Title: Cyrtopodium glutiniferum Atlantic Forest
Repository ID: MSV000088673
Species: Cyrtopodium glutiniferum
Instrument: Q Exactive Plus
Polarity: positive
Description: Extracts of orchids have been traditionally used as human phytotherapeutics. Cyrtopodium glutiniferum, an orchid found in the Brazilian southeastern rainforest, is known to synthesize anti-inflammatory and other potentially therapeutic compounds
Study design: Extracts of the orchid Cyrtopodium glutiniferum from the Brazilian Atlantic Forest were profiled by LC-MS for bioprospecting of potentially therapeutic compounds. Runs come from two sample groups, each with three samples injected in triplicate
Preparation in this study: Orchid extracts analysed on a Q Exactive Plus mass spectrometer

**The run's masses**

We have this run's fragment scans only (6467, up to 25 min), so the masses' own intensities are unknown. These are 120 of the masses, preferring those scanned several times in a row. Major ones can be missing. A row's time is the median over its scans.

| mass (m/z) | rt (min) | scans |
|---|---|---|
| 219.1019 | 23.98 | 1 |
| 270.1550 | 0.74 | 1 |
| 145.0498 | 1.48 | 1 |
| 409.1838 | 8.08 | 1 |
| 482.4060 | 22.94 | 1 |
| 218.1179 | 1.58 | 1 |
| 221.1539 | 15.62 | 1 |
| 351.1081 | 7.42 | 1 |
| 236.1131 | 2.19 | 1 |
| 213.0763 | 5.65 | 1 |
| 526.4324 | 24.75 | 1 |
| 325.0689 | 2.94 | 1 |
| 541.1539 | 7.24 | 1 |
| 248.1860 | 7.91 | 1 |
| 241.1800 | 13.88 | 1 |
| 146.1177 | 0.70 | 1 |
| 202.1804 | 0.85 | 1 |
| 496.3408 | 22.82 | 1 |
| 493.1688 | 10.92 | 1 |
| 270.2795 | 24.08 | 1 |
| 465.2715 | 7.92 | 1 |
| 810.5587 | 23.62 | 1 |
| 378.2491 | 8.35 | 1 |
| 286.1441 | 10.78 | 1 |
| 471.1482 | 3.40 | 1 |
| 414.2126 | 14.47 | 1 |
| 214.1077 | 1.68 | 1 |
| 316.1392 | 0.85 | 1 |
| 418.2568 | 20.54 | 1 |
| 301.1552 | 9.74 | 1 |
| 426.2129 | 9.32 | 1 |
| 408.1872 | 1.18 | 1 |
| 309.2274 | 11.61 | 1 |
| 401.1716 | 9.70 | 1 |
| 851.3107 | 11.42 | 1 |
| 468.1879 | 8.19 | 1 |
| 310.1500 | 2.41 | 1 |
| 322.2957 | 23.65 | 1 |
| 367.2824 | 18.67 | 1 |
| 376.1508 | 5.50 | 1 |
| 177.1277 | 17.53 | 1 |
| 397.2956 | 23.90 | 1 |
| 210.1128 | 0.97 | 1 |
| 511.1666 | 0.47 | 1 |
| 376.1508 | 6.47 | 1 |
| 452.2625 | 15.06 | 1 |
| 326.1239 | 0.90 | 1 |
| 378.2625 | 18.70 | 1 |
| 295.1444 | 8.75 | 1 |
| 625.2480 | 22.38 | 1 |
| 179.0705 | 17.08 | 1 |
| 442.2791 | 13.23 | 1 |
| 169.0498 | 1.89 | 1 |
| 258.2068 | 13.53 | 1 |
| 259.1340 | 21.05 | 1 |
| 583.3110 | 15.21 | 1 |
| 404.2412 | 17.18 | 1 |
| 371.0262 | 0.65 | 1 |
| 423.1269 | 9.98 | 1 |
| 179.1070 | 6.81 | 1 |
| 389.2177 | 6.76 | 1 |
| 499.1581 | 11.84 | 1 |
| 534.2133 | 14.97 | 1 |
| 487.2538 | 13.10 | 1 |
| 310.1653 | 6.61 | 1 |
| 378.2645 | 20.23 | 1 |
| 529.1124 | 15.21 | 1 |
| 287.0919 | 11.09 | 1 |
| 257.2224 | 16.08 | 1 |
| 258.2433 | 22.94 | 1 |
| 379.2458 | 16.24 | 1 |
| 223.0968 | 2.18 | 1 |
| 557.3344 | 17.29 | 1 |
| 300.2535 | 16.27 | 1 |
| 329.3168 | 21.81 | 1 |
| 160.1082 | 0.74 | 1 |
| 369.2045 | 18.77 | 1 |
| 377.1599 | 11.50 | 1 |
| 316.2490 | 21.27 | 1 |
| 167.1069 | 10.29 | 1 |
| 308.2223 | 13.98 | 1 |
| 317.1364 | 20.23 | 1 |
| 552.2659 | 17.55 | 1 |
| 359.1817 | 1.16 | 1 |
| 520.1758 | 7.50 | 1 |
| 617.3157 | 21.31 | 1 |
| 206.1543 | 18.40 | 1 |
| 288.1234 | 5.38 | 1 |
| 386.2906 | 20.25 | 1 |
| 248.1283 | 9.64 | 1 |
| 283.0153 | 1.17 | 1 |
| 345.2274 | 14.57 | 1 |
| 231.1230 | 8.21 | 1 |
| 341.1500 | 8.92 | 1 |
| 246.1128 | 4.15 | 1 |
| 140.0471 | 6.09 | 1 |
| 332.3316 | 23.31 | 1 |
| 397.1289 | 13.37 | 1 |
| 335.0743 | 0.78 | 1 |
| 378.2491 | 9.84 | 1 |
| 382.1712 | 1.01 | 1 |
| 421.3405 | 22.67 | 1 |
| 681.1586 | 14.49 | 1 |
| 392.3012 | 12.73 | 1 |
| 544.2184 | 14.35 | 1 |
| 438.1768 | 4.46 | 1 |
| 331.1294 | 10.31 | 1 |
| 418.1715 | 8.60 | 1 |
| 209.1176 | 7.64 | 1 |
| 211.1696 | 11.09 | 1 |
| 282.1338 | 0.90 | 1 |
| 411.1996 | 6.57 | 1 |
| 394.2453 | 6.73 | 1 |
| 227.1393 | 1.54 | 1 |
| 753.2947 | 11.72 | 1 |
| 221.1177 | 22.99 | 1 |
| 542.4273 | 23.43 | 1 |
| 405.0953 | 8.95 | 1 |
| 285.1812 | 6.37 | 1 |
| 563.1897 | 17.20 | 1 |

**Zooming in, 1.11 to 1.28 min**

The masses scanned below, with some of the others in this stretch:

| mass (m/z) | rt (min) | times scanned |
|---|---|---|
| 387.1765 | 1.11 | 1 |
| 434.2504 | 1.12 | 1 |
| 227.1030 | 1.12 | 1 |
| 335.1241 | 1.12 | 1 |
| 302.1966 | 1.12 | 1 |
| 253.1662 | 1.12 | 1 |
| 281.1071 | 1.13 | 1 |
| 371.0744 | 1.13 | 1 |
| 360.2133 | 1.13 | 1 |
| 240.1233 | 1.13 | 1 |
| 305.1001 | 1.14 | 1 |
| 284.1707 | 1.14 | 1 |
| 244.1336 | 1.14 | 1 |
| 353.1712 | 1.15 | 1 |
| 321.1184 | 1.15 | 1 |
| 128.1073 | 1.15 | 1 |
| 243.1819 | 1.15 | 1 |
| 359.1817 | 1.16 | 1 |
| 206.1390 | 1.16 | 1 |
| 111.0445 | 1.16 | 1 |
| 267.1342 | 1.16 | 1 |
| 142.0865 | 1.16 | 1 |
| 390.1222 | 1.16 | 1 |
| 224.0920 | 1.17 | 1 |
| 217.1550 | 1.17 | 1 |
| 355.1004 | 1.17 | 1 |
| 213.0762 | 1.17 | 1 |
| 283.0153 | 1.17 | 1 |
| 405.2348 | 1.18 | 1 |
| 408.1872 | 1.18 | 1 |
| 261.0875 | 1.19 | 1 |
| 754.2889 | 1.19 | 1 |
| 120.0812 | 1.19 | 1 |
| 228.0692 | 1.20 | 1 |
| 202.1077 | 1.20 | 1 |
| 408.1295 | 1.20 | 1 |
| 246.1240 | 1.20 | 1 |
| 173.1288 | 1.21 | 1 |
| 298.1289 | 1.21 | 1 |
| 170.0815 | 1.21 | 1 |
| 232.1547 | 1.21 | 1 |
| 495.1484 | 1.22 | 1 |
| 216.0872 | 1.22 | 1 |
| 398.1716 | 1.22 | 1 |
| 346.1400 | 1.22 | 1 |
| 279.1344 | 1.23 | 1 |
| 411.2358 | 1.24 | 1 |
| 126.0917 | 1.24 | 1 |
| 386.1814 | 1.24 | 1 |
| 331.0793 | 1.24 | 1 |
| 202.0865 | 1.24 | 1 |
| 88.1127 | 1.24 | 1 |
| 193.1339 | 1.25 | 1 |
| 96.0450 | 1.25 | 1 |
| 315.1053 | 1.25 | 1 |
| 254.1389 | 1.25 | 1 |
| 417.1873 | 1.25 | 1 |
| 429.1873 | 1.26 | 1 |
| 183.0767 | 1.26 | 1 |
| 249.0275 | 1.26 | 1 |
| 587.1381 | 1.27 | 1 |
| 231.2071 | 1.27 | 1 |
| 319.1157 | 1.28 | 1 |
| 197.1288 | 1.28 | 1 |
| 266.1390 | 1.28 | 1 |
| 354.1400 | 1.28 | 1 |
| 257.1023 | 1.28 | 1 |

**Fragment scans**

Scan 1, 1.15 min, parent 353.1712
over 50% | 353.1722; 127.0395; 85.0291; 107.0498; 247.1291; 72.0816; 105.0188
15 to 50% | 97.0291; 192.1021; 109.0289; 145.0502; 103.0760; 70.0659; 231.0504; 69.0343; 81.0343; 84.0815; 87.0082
Best ion formula, uncertain: C17H25N2O6+. Another ion of the same compound would help confirm this.
Assigned peaks: 69.0343 C4H5O+ | 70.0659 C4H8N+ | 72.0816 C4H10N+ | 81.0343 C5H5O+ | 84.0815 C5H10N+ | 85.0291 C4H5O2+ | 87.0082 C3H3O3+ | 97.0291 C5H5O2+ | 103.0760 C5H11O2+ | 105.0188 C3H5O4+ | 107.0498 C7H7O+ | 109.0289 C6H5O2+ | 127.0395 C6H7O3+ | 145.0502 C6H9O4+ | 192.1021 C11H14NO2+ (loss of C6H11NO4) | 247.1291 C10H19N2O5+ (loss of C7H6O) | 353.1722 C17H25N2O6+ precursor

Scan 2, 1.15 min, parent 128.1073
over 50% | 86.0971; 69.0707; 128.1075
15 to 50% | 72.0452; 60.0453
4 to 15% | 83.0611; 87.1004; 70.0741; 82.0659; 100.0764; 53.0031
Ion formula C7H14NO+; adduct and structure open.
Assigned peaks: 53.0031 C3HO+ | 60.0453 C2H6NO+ (loss of C5H8) | 69.0707 C5H9+ (loss of C2H5NO) | 72.0452 C3H6NO+ (loss of C4H8) | 82.0659 C5H8N+ (loss of C2H6O) | 86.0971 C5H12N+ (loss of C2H2O) | 100.0764 C5H10NO+ (loss of C2H4) | 128.1075 C7H14NO+ precursor

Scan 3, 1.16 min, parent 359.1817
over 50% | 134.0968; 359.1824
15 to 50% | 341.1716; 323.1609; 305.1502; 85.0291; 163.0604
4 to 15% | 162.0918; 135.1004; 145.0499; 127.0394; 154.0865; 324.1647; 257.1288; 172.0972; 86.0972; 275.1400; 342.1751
Ion C16H27N2O7+, likely [M+H]+ of C16H26N2O7; structure open.
Assigned peaks: 85.0291 C4H5O2+ | 86.0972 C5H12N+ | 127.0394 C6H7O3+ | 134.0968 C9H12N+ | 145.0499 C6H9O4+ | 154.0865 C8H12NO2+ | 162.0918 C10H12NO+ (loss of C6H15NO6) | 163.0604 C6H11O5+ (loss of C10H16N2O2) | 172.0972 C8H14NO3+ (loss of C8H13NO4) | 257.1288 C15H17N2O2+ | 275.1400 C15H19N2O3+ | 305.1502 C16H21N2O4+ (loss of 3 H2O) | 323.1609 C16H23N2O5+ (loss of 2 H2O) | 341.1716 C16H25N2O6+ (loss of H2O) | 359.1824 C16H27N2O7+ precursor
Structure candidates for C16H26N2O7 [M+H]+, most likely first: O=Cc1ccc(CO)n1CCCCNCC(=O)C(O)C(O)C(O)CO (in silico) 0.15 | other 0.85

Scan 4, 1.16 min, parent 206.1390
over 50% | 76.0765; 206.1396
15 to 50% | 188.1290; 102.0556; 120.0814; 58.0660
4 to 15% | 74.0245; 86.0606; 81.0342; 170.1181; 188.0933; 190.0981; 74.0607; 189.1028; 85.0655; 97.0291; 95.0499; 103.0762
Level 3: C9H19NO4 | [M+H]+ | Dexpanthenol or isomer | CC(C)(CO)C(O)C(=O)NCCCO.
Assigned peaks: 58.0660 C3H8N+ (loss of C6H12O4) | 74.0245 C2H4NO2+ (loss of C7H16O2) | 76.0765 C3H10NO+ (loss of C6H10O3) | 85.0655 C5H9O+ (loss of C4H11NO3) | 86.0606 C4H8NO+ (loss of C5H12O3) | 95.0499 C6H7O+ | 102.0556 C4H8NO2+ (loss of C5H12O2) | 103.0762 C5H11O2+ (loss of C4H9NO2) | 170.1181 C9H16NO2+ (loss of 2 H2O) | 188.1290 C9H18NO3+ (loss of H2O) | 206.1396 C9H20NO4+ precursor

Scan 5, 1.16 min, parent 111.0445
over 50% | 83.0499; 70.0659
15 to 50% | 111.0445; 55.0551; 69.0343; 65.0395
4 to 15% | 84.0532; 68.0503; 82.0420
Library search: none. Formula: undetermined. Precursor loses CO to 83.0499, C2H2O to 69.0343, CH2O2 to 65.0395. Fragments with one fitting formula: 83.0499 C5H7O+.

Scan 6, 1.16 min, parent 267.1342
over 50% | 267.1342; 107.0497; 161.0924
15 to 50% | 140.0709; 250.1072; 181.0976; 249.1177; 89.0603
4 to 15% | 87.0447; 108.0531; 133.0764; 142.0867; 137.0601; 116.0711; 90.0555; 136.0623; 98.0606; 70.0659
Ion C13H19N2O4+, likely [M+H]+ of C13H18N2O4; structure open.
Assigned peaks: 70.0659 C4H8N+ (loss of C9H11NO4) | 87.0447 C4H7O2+ (loss of C9H12N2O2) | 89.0603 C4H9O2+ (loss of C9H10N2O2) | 90.0555 C3H8NO2+ (loss of C10H11NO2) | 98.0606 C5H8NO+ (loss of C8H11NO3) | 107.0497 C7H7O+ (loss of C6H12N2O3) | 116.0711 C5H10NO2+ (loss of C8H9NO2) | 133.0764 C8H9N2+ (loss of C5H10O4) | 137.0601 C8H9O2+ (loss of C5H10N2O2) | 140.0709 C7H10NO2+ (loss of C6H9NO2) | 142.0867 C7H12NO2+ (loss of C6H7NO2) | 161.0924 C6H13N2O3+ (loss of C7H6O) | 181.0976 C9H13N2O2+ (loss of C4H6O2) | 267.1342 C13H19N2O4+ precursor

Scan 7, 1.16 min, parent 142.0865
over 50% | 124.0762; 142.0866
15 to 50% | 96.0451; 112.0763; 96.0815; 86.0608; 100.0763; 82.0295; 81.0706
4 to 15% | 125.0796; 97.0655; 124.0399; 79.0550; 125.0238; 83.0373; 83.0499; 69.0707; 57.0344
Ion C7H12NO2+, likely [M+H]+ of C7H11NO2; structure open.
Assigned peaks: 57.0344 C3H5O+ (loss of C4H7NO) | 69.0707 C5H9+ (loss of C2H3NO2) | 79.0550 C6H7+ (loss of CH5NO2) | 81.0706 C6H9+ (loss of CH3NO2) | 82.0295 C4H4NO+ (loss of C3H8O) | 83.0499 C5H7O+ (loss of C2H5NO) | 86.0608 C4H8NO+ (loss of C3H4O) | 96.0451 C5H6NO+ (loss of C2H6O) | 96.0815 C6H10N+ (loss of CH2O2) | 97.0655 C6H9O+ (loss of CH3NO) | 100.0763 C5H10NO+ (loss of C2H2O) | 112.0763 C6H10NO+ (loss of CH2O) | 124.0762 C7H10NO+ (loss of H2O) | 142.0866 C7H12NO2+ precursor

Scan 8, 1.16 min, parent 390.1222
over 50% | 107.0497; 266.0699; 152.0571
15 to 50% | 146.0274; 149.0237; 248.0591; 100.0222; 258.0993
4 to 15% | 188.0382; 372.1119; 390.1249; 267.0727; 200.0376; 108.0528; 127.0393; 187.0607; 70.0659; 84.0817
Ion C16H24NO8S+, likely [M+H]+ of C16H23NO8S; structure open.
Assigned peaks: 70.0659 C4H8N+ | 84.0817 C5H10N+ | 100.0222 C4H6NS+ | 107.0497 C7H7O+ | 127.0393 C6H7O3+ | 146.0274 C5H8NO2S+ | 149.0237 C8H5O3+ | 187.0607 C8H11O5+ | 188.0382 C7H10NO3S+ | 200.0376 C8H10NO3S+ (loss of C8H14O5) | 248.0591 C9H14NO5S+ (loss of C7H10O3) | 258.0993 C11H16NO6+ (loss of C5H8O2S) | 266.0699 C9H16NO6S+ (loss of C7H8O2) | 372.1119 C16H22NO7S+ (loss of H2O) | 390.1249 C16H24NO8S+ precursor

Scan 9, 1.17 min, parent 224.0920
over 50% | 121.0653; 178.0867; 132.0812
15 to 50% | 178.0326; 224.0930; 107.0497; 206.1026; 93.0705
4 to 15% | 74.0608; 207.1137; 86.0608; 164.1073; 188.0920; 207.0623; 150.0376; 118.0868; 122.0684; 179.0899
Ion formula C11H14NO4+; adduct and structure open. Possibly formed in the source.
Assigned peaks: 74.0608 C3H8NO+ (loss of C8H6O3) | 86.0608 C4H8NO+ (loss of C7H6O3) | 93.0705 C7H9+ (loss of C4H5NO4) | 107.0497 C7H7O+ (loss of C4H7NO3) | 121.0653 C8H9O+ (loss of C3H5NO3) | 132.0812 C9H10N+ (loss of C2H4O4) | 178.0867 C10H12NO2+ (loss of CH2O2) | 224.0930 C11H14NO4+ precursor

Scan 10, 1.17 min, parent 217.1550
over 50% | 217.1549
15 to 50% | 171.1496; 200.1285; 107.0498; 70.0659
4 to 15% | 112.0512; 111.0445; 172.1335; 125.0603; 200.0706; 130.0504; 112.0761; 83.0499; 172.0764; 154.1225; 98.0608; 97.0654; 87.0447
Ion C10H21N2O3+, likely [M+H]+ of C10H20N2O3; structure open.
Assigned peaks: 70.0659 C4H8N+ (loss of C6H13NO3) | 83.0499 C5H7O+ (loss of C5H14N2O2) | 87.0447 C4H7O2+ (loss of C6H14N2O) | 97.0654 C6H9O+ (loss of C4H12N2O2) | 98.0608 C5H8NO+ (loss of C5H13NO2) | 107.0498 C7H7O+ | 111.0445 C6H7O2+ | 112.0761 C6H10NO+ (loss of C4H11NO2) | 125.0603 C7H9O2+ | 130.0504 C5H8NO3+ (loss of C5H13N) | 154.1225 C9H16NO+ (loss of CH5NO2) | 171.1496 C9H19N2O+ (loss of CH2O2) | 172.1335 C9H18NO2+ (loss of CH3NO) | 200.1285 C10H18NO3+ (loss of NH3) | 217.1549 C10H21N2O3+ precursor
Structure candidates for C10H20N2O3 [M+H]+, most likely first: 6-(4-aminobutylamino)-6-oxohexanoic acid, NCCCCNC(=O)CCCCC(=O)O (in silico) 0.08 | 2-(5-aminopentanoylamino)-3-methylbutanoic acid, CC(C)C(NC(=O)CCCCN)C(=O)O 0.04 | other 0.88

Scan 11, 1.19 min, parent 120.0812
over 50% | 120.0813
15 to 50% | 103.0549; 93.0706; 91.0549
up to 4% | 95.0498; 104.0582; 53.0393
Ion formula C8H10N+; adduct and structure open.
Assigned peaks: 53.0393 C4H5+ (loss of C4H5N) | 91.0549 C7H7+ (loss of CH3N) | 93.0706 C7H9+ (loss of HCN) | 103.0549 C8H7+ (loss of NH3) | 120.0813 C8H10N+ precursor

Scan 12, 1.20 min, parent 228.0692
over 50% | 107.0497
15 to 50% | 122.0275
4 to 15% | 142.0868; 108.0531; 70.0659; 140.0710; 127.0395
Ion C10H14NO3S+, likely [M+H]+ of C10H13NO3S; structure open.
Assigned peaks: 70.0659 C4H8N+ (loss of C6H6O3S) | 107.0497 C7H7O+ (loss of C3H7NO2S) | 122.0275 C3H8NO2S+ (loss of C7H6O) | 127.0395 C6H7O3+ (loss of C4H7NS) | 140.0710 C7H10NO2+ (loss of C3H4OS) | 142.0868 C7H12NO2+ (loss of C3H2OS)
Structure candidates for C10H13NO3S [M+H]+, most likely first: 2-[(2-hydroxyphenyl)methylamino]-3-sulfanylpropanoic acid, O=C(O)C(CS)NCc1ccccc1O 0.11 | other 0.89

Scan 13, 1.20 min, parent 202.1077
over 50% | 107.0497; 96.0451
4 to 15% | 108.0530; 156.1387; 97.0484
Ion formula C9H16NO4+; adduct and structure open.
Assigned peaks: 96.0451 C5H6NO+ (loss of C4H10O3) | 107.0497 C7H7O+

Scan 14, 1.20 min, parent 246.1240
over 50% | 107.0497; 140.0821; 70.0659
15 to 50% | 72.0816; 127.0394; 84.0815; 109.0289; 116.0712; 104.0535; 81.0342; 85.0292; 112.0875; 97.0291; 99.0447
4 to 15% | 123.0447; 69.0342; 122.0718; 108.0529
Best ion formula, uncertain: C13H16N3O2+.
Assigned peaks: 69.0342 C4H5O+ (loss of C9H11N3O) | 70.0659 C4H8N+ (loss of C9H8N2O2) | 72.0816 C4H10N+ (loss of C9H6N2O2) | 81.0342 C5H5O+ (loss of C8H11N3O) | 84.0815 C5H10N+ (loss of C8H6N2O2) | 85.0292 C4H5O2+ (loss of C9H11N3) | 97.0291 C5H5O2+ (loss of C8H11N3) | 99.0447 C5H7O2+ (loss of C8H9N3) | 107.0497 C7H7O+ (loss of C6H9N3O) | 109.0289 C6H5O2+ (loss of C7H11N3) | 112.0875 C5H10N3+ (loss of C8H6O2) | 116.0712 C5H10NO2+ (loss of C8H6N2) | 122.0718 C6H8N3+ (loss of C7H8O2) | 123.0447 C7H7O2+ (loss of C6H9N3) | 140.0821 C6H10N3O+ (loss of C7H6O)

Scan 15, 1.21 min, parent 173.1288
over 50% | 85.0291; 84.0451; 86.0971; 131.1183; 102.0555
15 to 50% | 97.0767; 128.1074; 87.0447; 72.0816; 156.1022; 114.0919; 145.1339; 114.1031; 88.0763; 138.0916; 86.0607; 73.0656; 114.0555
Ion C8H17N2O2+, likely [M+H]+ of C8H16N2O2; structure open.
Assigned peaks: 72.0816 C4H10N+ (loss of C4H7NO2) | 73.0656 C4H9O+ (loss of C4H8N2O) | 84.0451 C4H6NO+ (loss of C4H11NO) | 85.0291 C4H5O2+ (loss of C4H12N2) | 86.0607 C4H8NO+ (loss of C4H9NO) | 86.0971 C5H12N+ (loss of C3H5NO2) | 87.0447 C4H7O2+ (loss of C4H10N2) | 88.0763 C4H10NO+ (loss of C4H7NO) | 97.0767 C5H9N2+ (loss of C3H8O2) | 102.0555 C4H8NO2+ (loss of C4H9N) | 114.0555 C5H8NO2+ (loss of C3H9N) | 114.0919 C6H12NO+ (loss of C2H5NO) | 128.1074 C7H14NO+ (loss of CH3NO) | 131.1183 C6H15N2O+ (loss of C2H2O) | 138.0916 C8H12NO+ (loss of H2O + NH3) | 145.1339 C7H17N2O+ (loss of CO) | 156.1022 C8H14NO2+ (loss of NH3)

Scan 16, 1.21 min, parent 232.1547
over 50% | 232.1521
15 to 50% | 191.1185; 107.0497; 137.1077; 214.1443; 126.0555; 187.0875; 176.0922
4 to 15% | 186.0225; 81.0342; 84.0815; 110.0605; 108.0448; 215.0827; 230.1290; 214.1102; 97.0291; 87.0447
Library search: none. Formula: undetermined. Precursor loses H2O to 214.1443, C4H8 to 176.0922. Fragments with one fitting formula: 137.1077 C8H13N2+, 87.0447 C4H7O2+, 84.0815 C5H10N+. Commonly read as 84.0815 (lysine or pipecolate immonium), though other structures fit.

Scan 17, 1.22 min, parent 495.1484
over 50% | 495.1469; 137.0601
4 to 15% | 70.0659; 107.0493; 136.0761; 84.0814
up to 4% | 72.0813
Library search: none. Formula: undetermined. Fragments with one fitting formula: 136.0761 C8H10NO+, 107.0493 C7H7O+, 84.0814 C5H10N+, 72.0813 C4H10N+, 70.0659 C4H8N+.

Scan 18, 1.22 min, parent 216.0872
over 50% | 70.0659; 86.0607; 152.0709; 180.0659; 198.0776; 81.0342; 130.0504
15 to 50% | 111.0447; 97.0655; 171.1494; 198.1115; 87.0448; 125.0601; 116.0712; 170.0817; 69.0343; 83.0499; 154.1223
Ion C9H14NO5+, likely [M+H]+ of C9H13NO5; structure open.
Assigned peaks: 69.0343 C4H5O+ (loss of C5H9NO4) | 70.0659 C4H8N+ (loss of C5H6O5) | 81.0342 C5H5O+ (loss of C4H9NO4) | 83.0499 C5H7O+ (loss of C4H7NO4) | 86.0607 C4H8NO+ (loss of C5H6O4) | 87.0448 C4H7O2+ (loss of C5H7NO3) | 97.0655 C6H9O+ (loss of C3H5NO4) | 111.0447 C6H7O2+ (loss of C3H7NO3) | 116.0712 C5H10NO2+ (loss of C4H4O3) | 125.0601 C7H9O2+ (loss of C2H5NO3) | 130.0504 C5H8NO3+ (loss of C4H6O2) | 152.0709 C8H10NO2+ (loss of CH2O2 + H2O) | 170.0817 C8H12NO3+ (loss of CH2O2) | 180.0659 C9H10NO3+ (loss of 2 H2O) | 198.0776 C9H12NO4+ (loss of H2O)

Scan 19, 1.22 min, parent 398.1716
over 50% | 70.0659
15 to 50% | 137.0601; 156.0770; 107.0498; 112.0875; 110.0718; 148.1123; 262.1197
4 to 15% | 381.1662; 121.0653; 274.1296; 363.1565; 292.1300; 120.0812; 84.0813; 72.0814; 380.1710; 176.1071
Ion C21H24N3O5+, likely [M+H]+ of C21H23N3O5; structure open. A better scan would help confirm this.
Assigned peaks: 70.0659 C4H8N+ | 72.0814 C4H10N+ | 84.0813 C5H10N+ | 107.0498 C7H7O+ | 110.0718 C5H8N3+ | 112.0875 C5H10N3+ | 120.0812 C8H10N+ | 121.0653 C8H9O+ | 137.0601 C8H9O2+ | 148.1123 C10H14N+ | 156.0770 C6H10N3O2+ | 176.1071 C11H14NO+ | 262.1197 C13H16N3O3+ (loss of C8H8O2) | 292.1300 C14H18N3O4+ (loss of C7H6O)

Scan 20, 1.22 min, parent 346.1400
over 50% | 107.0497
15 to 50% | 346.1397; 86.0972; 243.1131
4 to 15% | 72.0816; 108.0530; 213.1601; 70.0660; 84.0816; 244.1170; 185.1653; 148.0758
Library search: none. Candidate ion formulas, none certain: C17H20N3O5+ 0.53. If right, neutral C17H19N3O5, [M+H]+. Assuming C17H20N3O5+: peaks explained: 243.1131 C14H15N2O2+, 148.0758 C9H10NO+, 107.0497 C7H7O+, 86.0972 C5H12N+, 84.0816 C5H10N+, 72.0816 C4H10N+, 70.0660 C4H8N+.

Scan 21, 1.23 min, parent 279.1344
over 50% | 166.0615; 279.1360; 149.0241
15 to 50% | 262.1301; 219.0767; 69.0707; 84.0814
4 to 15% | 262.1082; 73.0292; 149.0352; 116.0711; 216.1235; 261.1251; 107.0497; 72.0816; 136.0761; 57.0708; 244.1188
Best ion formula, uncertain: C14H19N2O4+. A better scan would help confirm this.
Assigned peaks: 57.0708 C4H9+ | 69.0707 C5H9+ | 72.0816 C4H10N+ | 73.0292 C3H5O2+ | 84.0814 C5H10N+ (loss of C9H9NO4) | 107.0497 C7H7O+ (loss of C7H12N2O3) | 116.0711 C5H10NO2+ (loss of C9H9NO2) | 136.0761 C8H10NO+ (loss of C6H9NO3) | 149.0241 C8H5O3+ (loss of C6H14N2O) | 149.0352 C7H5N2O2+ (loss of C7H14O2) | 219.0767 C11H11N2O3+ (loss of C3H8O) | 261.1251 C14H17N2O3+ (loss of H2O) | 262.1082 C14H16NO4+ (loss of NH3) | 279.1360 C14H19N2O4+ precursor

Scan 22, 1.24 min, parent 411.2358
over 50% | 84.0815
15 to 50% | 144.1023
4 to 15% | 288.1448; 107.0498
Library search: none. Formula: undetermined. Fragments with one fitting formula: 144.1023 C7H14NO2+, 107.0498 C7H7O+, 84.0815 C5H10N+. Commonly read as 84.0815 (lysine or pipecolate immonium), though other structures fit.

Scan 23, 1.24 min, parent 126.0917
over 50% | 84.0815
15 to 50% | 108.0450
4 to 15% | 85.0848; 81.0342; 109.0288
Ion formula C7H12NO+; adduct and structure open. Possibly formed in the source.
Assigned peaks: 81.0342 C5H5O+ (loss of C2H7N) | 84.0815 C5H10N+ (loss of C2H2O)

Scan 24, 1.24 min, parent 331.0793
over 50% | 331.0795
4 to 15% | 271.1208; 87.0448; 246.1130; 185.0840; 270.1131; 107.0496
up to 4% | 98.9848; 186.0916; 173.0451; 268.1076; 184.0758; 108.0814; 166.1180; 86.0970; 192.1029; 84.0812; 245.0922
Best ion formula, uncertain: C15H16NaO7+. Another ion of the same compound would help confirm this.

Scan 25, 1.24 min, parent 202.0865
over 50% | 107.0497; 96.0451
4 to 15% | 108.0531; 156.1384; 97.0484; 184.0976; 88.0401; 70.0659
Best ion formula, uncertain: C12H12NO2+.
Assigned peaks: 70.0659 C4H8N+ (loss of C8H4O2) | 88.0401 C3H6NO2+ (loss of C9H6) | 96.0451 C5H6NO+ (loss of C7H6O) | 107.0497 C7H7O+ (loss of C5H5NO)

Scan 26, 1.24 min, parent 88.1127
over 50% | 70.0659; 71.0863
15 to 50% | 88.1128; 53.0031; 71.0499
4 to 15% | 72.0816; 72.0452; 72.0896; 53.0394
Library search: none. Formula: undetermined. Precursor loses NH3 to 71.0863. Fragments with one fitting formula: 72.0816 C4H10N+, 71.0863 C5H11+.

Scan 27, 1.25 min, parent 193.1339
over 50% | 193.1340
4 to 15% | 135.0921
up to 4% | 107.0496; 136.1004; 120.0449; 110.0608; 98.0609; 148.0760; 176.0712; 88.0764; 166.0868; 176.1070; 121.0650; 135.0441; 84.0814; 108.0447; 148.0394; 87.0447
Ion formula C11H17N2O+; adduct and structure open.
Assigned peaks: 84.0814 C5H10N+ (loss of C6H7NO) | 88.0764 C4H10NO+ (loss of C7H7N) | 98.0609 C5H8NO+ (loss of C6H9N) | 107.0496 C7H7O+ (loss of C4H10N2) | 108.0447 C6H6NO+ (loss of C5H11N) | 110.0608 C6H8NO+ (loss of C5H9N) | 120.0449 C7H6NO+ (loss of C4H11N) | 121.0650 C8H9O+ (loss of C3H8N2) | 135.0921 C8H11N2+ (loss of C3H6O) | 136.1004 C8H12N2+• | 148.0760 C9H10NO+ (loss of C2H7N) | 176.1070 C11H14NO+ (loss of NH3) | 193.1340 C11H17N2O+ precursor

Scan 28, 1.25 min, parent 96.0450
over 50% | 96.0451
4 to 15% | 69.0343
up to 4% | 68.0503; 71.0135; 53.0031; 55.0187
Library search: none. Formula: undetermined. Precursor loses HCN to 69.0343, CO to 68.0503.

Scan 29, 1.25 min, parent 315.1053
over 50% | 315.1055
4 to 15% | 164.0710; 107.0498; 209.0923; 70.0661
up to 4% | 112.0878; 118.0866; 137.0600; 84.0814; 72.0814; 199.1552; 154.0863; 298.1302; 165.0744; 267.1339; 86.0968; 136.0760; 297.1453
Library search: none. Candidate ion formulas, none certain: C10H15N6O6+ 0.38. Fragments with one fitting formula: 136.0760 C8H10NO+, 118.0866 C5H12NO2+, 112.0878 C5H10N3+, 107.0498 C7H7O+, 86.0968 C5H12N+, 84.0814 C5H10N+, 72.0814 C4H10N+.

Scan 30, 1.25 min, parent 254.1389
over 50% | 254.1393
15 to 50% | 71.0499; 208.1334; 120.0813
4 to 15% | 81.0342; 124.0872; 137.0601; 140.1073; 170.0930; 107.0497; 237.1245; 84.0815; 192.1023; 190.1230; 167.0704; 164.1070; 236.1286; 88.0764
Ion C13H20NO4+, likely [M+H]+ of C13H19NO4; structure open.
Assigned peaks: 71.0499 C4H7O+ (loss of C9H13NO3) | 81.0342 C5H5O+ (loss of C8H15NO3) | 84.0815 C5H10N+ (loss of C8H10O4) | 88.0764 C4H10NO+ (loss of C9H10O3) | 107.0497 C7H7O+ (loss of C6H13NO3) | 120.0813 C8H10N+ (loss of C5H10O4) | 137.0601 C8H9O2+ (loss of C5H11NO2) | 140.1073 C8H14NO+ (loss of C5H6O3) | 164.1070 C10H14NO+ (loss of C3H6O3) | 167.0704 C9H11O3+ (loss of C4H9NO) | 190.1230 C12H16NO+ (loss of CH2O2 + H2O) | 192.1023 C11H14NO2+ (loss of C2H6O2) | 208.1334 C12H18NO2+ (loss of CH2O2) | 236.1286 C13H18NO3+ (loss of H2O) | 254.1393 C13H20NO4+ precursor

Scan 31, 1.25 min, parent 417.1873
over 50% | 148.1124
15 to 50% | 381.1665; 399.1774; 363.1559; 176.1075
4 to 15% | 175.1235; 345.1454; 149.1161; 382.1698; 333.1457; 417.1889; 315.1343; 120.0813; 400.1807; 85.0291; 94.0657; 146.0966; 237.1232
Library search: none. Candidate ion formulas, none certain: C18H29N2O9+ 0.83. If right, neutral C18H28N2O9, [M+H]+. Assuming C18H29N2O9+: peaks explained: 399.1774 C18H27N2O8+, 381.1665 C18H25N2O7+, 363.1559 C18H23N2O6+, 345.1454 C18H21N2O5+, 333.1457 C17H21N2O5+, 176.1075 C11H14NO+, 175.1235 C11H15N2+, 148.1124 C10H14N+, 146.0966 C10H12N+, 120.0813 C8H10N+, 94.0657 C6H8N+, 85.0291 C4H5O2+. Precursor loses H2O to 399.1774, 2 H2O to 381.1665, 3 H2O to 363.1559.

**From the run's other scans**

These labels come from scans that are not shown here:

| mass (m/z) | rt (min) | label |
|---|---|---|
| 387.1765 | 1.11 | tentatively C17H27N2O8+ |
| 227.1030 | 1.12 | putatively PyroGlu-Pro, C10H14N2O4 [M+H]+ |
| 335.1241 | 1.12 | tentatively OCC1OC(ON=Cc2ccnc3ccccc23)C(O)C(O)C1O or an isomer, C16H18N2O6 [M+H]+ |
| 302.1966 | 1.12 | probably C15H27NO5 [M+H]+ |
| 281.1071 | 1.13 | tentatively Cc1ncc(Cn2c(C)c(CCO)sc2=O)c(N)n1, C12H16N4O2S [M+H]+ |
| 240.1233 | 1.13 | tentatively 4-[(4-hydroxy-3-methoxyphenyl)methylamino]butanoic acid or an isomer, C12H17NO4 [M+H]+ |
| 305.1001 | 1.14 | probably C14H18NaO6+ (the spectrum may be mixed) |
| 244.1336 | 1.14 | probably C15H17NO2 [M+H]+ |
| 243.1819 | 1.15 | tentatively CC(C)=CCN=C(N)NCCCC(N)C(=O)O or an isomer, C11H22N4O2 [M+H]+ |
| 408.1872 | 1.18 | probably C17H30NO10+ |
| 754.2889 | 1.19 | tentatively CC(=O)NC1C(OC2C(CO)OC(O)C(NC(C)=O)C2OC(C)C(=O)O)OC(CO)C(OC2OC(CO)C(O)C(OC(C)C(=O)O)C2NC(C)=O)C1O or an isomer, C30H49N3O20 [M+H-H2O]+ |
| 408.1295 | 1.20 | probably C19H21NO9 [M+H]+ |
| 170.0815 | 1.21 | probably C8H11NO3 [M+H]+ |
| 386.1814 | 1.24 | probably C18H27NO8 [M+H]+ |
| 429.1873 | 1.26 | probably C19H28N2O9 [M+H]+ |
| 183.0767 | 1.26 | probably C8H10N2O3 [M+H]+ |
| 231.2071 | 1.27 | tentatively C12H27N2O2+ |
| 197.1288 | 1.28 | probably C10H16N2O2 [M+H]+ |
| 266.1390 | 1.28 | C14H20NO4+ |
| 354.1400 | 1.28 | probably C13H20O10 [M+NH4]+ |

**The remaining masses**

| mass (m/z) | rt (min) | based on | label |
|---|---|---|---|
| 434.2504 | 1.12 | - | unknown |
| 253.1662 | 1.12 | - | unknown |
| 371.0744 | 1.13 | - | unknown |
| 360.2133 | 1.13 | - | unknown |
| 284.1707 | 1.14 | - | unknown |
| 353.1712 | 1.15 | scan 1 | tentatively C17H25N2O6+ |
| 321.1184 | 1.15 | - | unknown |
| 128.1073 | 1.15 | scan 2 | C7H14NO+ |
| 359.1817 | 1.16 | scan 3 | probably C16H26N2O7 [M+H]+ |
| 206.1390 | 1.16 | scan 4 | tentatively Dexpanthenol or an isomer, C9H19NO4 [M+H]+ |
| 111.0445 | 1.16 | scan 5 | unknown |
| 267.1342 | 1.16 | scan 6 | probably C13H18N2O4 [M+H]+ |
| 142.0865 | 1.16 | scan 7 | probably C7H11NO2 [M+H]+ |
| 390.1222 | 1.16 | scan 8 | probably C16H23NO8S [M+H]+ |
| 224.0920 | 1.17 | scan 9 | C11H14NO4+ |
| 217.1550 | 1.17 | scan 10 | probably C10H20N2O3 [M+H]+ |
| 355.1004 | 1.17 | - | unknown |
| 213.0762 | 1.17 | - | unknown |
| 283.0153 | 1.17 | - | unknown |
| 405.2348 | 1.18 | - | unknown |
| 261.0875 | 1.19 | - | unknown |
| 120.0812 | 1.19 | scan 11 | C8H10N+ |
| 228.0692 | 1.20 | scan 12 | probably C10H13NO3S [M+H]+ |
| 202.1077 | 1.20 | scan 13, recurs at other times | C9H16NO4+ (perhaps background, or a peak's tail) |
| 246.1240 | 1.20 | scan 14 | tentatively C13H16N3O2+ |
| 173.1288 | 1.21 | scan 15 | probably C8H16N2O2 [M+H]+ |
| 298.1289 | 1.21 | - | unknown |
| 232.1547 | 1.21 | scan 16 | unknown |
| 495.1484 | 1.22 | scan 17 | unknown |
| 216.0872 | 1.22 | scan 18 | probably C9H13NO5 [M+H]+ |
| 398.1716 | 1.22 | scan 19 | probably C21H23N3O5 [M+H]+ |
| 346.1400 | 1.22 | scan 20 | unknown |
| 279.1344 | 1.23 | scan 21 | tentatively C14H19N2O4+ |
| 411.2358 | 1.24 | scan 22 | unknown |
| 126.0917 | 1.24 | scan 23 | probably C7H12NO+ |
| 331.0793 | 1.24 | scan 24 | tentatively C15H16NaO7+ |
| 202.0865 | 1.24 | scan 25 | tentatively C12H12NO2+ |
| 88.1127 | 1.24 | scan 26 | unknown |
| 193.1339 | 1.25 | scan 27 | C11H17N2O+ |
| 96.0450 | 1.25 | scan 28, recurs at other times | unknown (perhaps background, or a peak's tail) |
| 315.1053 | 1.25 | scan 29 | unknown |
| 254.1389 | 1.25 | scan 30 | probably C13H19NO4 [M+H]+ |
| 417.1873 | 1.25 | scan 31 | unknown |
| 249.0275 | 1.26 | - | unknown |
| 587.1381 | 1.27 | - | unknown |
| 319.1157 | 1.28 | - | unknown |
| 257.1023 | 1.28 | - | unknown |